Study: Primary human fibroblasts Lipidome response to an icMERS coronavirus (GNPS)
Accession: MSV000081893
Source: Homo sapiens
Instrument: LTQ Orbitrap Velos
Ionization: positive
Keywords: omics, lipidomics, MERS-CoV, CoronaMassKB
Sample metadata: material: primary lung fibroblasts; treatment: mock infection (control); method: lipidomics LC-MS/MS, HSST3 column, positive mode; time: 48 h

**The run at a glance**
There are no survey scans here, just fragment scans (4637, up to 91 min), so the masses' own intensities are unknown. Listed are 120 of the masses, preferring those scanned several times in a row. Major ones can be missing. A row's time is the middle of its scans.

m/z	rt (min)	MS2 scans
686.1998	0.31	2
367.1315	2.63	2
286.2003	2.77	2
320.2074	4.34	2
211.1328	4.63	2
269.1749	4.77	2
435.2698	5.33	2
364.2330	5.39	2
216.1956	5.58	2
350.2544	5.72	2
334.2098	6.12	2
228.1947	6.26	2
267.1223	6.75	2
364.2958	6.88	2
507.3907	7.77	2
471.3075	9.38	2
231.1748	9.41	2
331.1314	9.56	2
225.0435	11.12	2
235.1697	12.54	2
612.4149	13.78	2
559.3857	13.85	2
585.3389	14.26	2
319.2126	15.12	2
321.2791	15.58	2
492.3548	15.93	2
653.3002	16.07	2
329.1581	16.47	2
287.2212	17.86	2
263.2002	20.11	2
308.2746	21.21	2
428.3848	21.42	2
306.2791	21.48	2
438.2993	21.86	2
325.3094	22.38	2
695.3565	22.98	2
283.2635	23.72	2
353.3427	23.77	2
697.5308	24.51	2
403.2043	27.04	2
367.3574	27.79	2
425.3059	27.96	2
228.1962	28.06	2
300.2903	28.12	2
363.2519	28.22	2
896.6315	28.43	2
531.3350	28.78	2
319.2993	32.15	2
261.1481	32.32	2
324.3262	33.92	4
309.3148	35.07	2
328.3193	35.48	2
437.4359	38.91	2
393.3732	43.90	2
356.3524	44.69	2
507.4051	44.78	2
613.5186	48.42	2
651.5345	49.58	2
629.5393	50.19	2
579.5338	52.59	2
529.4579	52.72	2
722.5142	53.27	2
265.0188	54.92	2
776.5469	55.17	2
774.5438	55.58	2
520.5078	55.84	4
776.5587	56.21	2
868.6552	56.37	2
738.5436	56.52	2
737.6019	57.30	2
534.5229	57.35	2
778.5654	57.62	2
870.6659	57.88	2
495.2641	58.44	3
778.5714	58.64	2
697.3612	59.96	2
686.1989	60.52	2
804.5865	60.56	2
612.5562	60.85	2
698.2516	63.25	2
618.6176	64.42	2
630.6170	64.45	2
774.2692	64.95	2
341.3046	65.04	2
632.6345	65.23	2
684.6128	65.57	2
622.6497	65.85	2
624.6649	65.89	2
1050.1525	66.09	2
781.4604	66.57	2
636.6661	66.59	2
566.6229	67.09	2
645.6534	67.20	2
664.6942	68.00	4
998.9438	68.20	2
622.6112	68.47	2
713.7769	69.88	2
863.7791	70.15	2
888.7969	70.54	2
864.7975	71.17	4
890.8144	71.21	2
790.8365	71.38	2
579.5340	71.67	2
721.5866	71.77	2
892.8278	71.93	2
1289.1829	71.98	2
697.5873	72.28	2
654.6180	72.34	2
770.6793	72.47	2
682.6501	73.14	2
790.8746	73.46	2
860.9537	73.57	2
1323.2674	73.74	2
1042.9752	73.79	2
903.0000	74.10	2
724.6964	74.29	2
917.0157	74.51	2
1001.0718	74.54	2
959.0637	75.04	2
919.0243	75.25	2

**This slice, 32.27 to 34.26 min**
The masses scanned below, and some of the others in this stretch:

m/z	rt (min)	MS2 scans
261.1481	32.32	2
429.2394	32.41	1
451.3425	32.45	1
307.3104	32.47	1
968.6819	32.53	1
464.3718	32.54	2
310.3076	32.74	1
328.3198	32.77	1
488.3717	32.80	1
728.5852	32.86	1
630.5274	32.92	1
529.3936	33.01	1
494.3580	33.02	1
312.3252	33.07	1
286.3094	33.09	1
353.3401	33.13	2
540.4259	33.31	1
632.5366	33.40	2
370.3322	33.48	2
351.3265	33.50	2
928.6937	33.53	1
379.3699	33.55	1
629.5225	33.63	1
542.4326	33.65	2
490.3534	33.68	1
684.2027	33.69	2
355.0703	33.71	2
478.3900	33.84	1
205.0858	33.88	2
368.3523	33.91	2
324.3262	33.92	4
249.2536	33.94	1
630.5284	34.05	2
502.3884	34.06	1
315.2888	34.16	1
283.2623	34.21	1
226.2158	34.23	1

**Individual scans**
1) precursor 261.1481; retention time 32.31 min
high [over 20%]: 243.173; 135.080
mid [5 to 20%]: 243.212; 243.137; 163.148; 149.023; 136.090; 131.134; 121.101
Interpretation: Ion formula C16H21O3+; adduct and structure open.
Peaks: 121.101 C9H13+; 135.080 C9H11O+; 149.023 C8H5O3+; 163.148 C12H19+ (C4H2O3 lost); 243.137 C16H19O2+ (H2O lost)

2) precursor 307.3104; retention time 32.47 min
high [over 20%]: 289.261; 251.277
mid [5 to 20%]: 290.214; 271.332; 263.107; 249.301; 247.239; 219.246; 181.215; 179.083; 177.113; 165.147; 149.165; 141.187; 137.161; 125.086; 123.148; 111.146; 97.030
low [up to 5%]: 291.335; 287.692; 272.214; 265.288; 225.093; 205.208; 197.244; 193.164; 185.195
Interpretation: Neutral losses: HCl to 271.332. Small ions: 97.030 C5H5O2+.

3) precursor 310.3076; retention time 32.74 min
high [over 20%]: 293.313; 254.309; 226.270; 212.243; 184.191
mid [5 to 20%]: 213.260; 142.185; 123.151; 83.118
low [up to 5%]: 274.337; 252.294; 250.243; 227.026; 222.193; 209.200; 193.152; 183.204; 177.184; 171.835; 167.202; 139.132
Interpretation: Best ion formula, uncertain: C20H40NO+. A better scan would help confirm this. Some main peaks are unassigned, so the spectrum may be mixed.

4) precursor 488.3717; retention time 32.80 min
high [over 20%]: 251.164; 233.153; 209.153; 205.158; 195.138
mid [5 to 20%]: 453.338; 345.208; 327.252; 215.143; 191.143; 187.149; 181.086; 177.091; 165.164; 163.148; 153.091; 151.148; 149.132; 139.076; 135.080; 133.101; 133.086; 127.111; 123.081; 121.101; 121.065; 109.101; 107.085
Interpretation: C30H50NO4+; most likely C30H46O4 as [M+NH4]+. No structure assigned.
Peaks: 107.085 C8H11+; 109.101 C8H13+; 121.065 C8H9O+; 121.101 C9H13+; 123.081 C8H11O+; 127.111 C8H15O+; 133.101 C10H13+; 135.080 C9H11O+; 139.076 C8H11O2+; 149.132 C11H17+; 151.148 C11H19+; 153.091 C9H13O2+; 163.148 C12H19+; 165.164 C12H21+; 177.091 C11H13O2+; 181.086 C10H13O3+; 187.149 C14H19+; 191.143 C13H19O+; 195.138 C12H19O2+; 205.158 C14H21O+; 209.153 C13H21O2+; 215.143 C15H19O+; 233.153 C15H21O2+; 251.164 C15H23O3+; 327.252 C19H35O4+; 345.208 C21H29O4+; 453.338 C30H45O3+ (H2O + NH3 lost)

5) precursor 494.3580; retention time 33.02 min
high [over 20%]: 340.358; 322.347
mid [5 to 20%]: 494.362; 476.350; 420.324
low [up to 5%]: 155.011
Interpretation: Likely the lipid LPE O-20:1 (C25H52NO6P, [M+H]+). A better scan would help confirm this.
Peaks: 322.347 C22H44N+; 340.358 C22H46NO+; 420.324 C22H47NO4P+ (C3H6O2 lost); 476.350 C25H51NO5P+ (H2O lost); 494.362 C25H53NO6P+ precursor

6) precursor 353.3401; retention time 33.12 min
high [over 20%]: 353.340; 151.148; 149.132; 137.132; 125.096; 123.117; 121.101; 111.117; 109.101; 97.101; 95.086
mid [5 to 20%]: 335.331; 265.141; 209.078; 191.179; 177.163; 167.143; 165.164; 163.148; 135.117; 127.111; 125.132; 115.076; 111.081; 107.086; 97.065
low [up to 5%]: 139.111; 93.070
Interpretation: C23H45O2+; most likely C23H44O2 as [M+H]+. No structure assigned.
Peaks: 93.070 C7H9+; 95.086 C7H11+; 97.065 C6H9O+; 97.101 C7H13+; 107.086 C8H11+; 109.101 C8H13+; 111.081 C7H11O+; 111.117 C8H15+; 115.076 C6H11O2+; 121.101 C9H13+; 123.117 C9H15+; 125.096 C8H13O+; 125.132 C9H17+; 127.111 C8H15O+; 135.117 C10H15+; 137.132 C10H17+; 139.111 C9H15O+; 149.132 C11H17+; 151.148 C11H19+; 163.148 C12H19+; 165.164 C12H21+; 167.143 C11H19O+; 177.163 C13H21+; 191.179 C14H23+; 335.331 C23H43O+ (H2O lost); 353.340 C23H45O2+ precursor

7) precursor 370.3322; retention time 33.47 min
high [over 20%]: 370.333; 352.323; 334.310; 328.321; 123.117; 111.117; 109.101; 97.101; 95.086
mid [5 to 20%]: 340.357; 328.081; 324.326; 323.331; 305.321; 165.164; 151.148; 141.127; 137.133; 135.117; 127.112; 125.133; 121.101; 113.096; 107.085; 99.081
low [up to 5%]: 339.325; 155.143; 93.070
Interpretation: C22H44NO3+; most likely C22H43NO3 as [M+H]+. No structure assigned.
Peaks: 93.070 C7H9+; 95.086 C7H11+; 97.101 C7H13+; 99.081 C6H11O+; 107.085 C8H11+; 109.101 C8H13+; 111.117 C8H15+; 113.096 C7H13O+; 121.101 C9H13+; 123.117 C9H15+; 125.133 C9H17+; 127.112 C8H15O+; 135.117 C10H15+; 137.133 C10H17+; 141.127 C9H17O+; 151.148 C11H19+; 155.143 C10H19O+; 165.164 C12H21+; 324.326 C21H42NO+ (CH2O2 lost); 328.321 C20H42NO2+ (C2H2O lost); 334.310 C22H40NO+ (2 H2O lost); 352.323 C22H42NO2+ (H2O lost); 370.333 C22H44NO3+ precursor

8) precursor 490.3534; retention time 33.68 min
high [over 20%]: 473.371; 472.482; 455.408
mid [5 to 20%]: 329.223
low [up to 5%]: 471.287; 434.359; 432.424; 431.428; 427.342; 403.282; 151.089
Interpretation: Best ion formula, uncertain: C29H48NO5+. A better scan would help confirm this. Some main peaks are unassigned, so the spectrum may be mixed.

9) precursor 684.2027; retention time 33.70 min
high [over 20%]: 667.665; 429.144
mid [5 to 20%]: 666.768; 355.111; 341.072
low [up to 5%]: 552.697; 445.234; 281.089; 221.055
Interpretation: Likely siloxane background ion. A better scan would help confirm this.

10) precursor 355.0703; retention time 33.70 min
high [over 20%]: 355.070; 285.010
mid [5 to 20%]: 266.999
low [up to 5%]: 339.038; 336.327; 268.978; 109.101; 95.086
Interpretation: Likely siloxane background ion.

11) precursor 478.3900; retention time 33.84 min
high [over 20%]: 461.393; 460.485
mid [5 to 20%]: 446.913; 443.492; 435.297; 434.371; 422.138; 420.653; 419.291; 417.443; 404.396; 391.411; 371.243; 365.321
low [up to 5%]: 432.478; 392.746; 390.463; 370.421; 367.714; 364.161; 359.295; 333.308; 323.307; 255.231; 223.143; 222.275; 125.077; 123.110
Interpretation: Best ion formula, uncertain: C29H52NO4+. A better scan would help confirm this. Some main peaks are unassigned, so the spectrum may be mixed.

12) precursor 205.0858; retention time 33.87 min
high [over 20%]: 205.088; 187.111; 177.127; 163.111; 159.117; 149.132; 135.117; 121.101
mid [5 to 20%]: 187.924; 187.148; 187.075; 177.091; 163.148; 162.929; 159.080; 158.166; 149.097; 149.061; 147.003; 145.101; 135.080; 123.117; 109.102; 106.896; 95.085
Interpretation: Ion formula C12H13O3+; adduct and structure open.

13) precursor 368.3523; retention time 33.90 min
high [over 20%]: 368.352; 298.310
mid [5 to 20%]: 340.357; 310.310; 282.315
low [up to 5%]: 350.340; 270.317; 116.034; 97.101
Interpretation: Ion formula C23H46NO2+; adduct and structure open.
Peaks: 282.315 C19H40N+ (C4H6O2 lost); 298.310 C19H40NO+ (C4H6O lost); 310.310 C20H40NO+ (C3H6O lost); 340.357 C22H46NO+ (CO lost); 350.340 C23H44NO+ (H2O lost); 368.352 C23H46NO2+ precursor

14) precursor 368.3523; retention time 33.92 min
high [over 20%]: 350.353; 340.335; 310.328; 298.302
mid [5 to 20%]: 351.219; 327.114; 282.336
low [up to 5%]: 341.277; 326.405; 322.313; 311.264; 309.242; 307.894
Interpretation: Best ion formula, uncertain: C23H46NO2+.

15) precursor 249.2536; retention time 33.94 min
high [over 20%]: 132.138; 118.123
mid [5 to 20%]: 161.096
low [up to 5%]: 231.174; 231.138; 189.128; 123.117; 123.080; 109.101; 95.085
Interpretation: Small ions: 132.138 C7H18NO+, 118.123 C6H16NO+.

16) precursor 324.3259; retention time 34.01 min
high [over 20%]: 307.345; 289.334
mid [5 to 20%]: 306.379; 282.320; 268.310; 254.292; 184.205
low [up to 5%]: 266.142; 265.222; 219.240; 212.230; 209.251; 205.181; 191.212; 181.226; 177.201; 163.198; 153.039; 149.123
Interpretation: Ion formula C21H42NO+; adduct and structure open. A better scan would help confirm this. Some main peaks are unassigned, so the spectrum may be mixed.

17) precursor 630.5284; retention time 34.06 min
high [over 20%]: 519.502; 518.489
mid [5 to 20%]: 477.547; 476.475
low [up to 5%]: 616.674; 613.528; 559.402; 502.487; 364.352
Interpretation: Likely inorganic or metal-containing ion. A better scan would help confirm this.

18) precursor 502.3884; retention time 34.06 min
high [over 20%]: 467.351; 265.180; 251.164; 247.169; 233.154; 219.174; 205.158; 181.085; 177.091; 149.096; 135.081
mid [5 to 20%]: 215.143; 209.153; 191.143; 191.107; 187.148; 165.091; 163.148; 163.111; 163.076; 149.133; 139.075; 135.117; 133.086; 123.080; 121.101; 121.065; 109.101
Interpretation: Ranked ion formulas (unconfirmed): C31H52NO4+ 0.39. Neutral losses: H2O + NH3 to 467.351.

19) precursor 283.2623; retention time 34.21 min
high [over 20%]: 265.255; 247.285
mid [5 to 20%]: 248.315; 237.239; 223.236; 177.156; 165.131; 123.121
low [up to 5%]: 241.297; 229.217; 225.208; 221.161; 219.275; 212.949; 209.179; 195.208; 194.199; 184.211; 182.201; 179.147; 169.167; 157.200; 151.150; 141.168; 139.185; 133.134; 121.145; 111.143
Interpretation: Ion formula C18H35O2+; adduct and structure open. Possibly formed in the source.
Peaks: 265.255 C18H33O+ (H2O lost)

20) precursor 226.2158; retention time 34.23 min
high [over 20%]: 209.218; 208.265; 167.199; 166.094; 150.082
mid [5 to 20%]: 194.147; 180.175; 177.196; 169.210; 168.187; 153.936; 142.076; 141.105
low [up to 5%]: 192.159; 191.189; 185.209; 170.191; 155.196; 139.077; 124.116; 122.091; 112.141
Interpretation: Best ion formula, uncertain: C14H28NO+. A better scan would help confirm this. Some main peaks are unassigned, so the spectrum may be mixed.

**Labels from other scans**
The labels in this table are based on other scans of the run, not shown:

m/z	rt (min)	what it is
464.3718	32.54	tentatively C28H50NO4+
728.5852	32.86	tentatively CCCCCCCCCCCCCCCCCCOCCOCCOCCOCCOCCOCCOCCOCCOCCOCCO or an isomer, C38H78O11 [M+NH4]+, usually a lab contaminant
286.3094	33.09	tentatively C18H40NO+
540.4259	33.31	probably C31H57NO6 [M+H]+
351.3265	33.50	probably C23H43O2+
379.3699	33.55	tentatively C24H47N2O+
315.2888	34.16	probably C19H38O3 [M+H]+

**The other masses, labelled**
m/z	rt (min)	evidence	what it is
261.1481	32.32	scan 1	C16H21O3+
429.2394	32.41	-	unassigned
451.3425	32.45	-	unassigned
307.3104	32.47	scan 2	unassigned
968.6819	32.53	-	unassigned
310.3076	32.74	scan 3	tentatively C20H40NO+ (the spectrum may be mixed)
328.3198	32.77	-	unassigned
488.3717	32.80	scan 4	probably C30H46O4 [M+NH4]+
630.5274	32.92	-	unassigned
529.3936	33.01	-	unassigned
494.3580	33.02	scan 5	likely LPE O-20:1, C25H52NO6P [M+H]+
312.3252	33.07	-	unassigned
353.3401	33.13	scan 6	probably C23H44O2 [M+H]+
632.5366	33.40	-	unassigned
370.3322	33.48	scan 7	probably C22H43NO3 [M+H]+
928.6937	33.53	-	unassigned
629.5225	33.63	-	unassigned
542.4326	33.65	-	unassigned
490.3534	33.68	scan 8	tentatively C29H48NO5+ (the spectrum may be mixed)
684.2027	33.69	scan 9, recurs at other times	probably a siloxane background ion (perhaps background, or a peak's tail)
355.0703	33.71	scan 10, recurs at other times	probably a siloxane background ion (perhaps background, or a peak's tail)
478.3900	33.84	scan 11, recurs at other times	tentatively C29H52NO4+ (the spectrum may be mixed) (perhaps background, or a peak's tail)
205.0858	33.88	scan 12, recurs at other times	probably C12H13O3+ (perhaps background, or a peak's tail)
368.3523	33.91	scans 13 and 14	C23H46NO2+
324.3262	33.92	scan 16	probably C21H42NO+ (the spectrum may be mixed)
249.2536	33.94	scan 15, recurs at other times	unassigned (perhaps background, or a peak's tail)
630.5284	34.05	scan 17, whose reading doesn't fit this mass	unassigned
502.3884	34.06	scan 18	unassigned
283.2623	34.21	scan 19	C18H35O2+
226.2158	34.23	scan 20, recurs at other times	tentatively C14H28NO+ (the spectrum may be mixed) (perhaps background, or a peak's tail)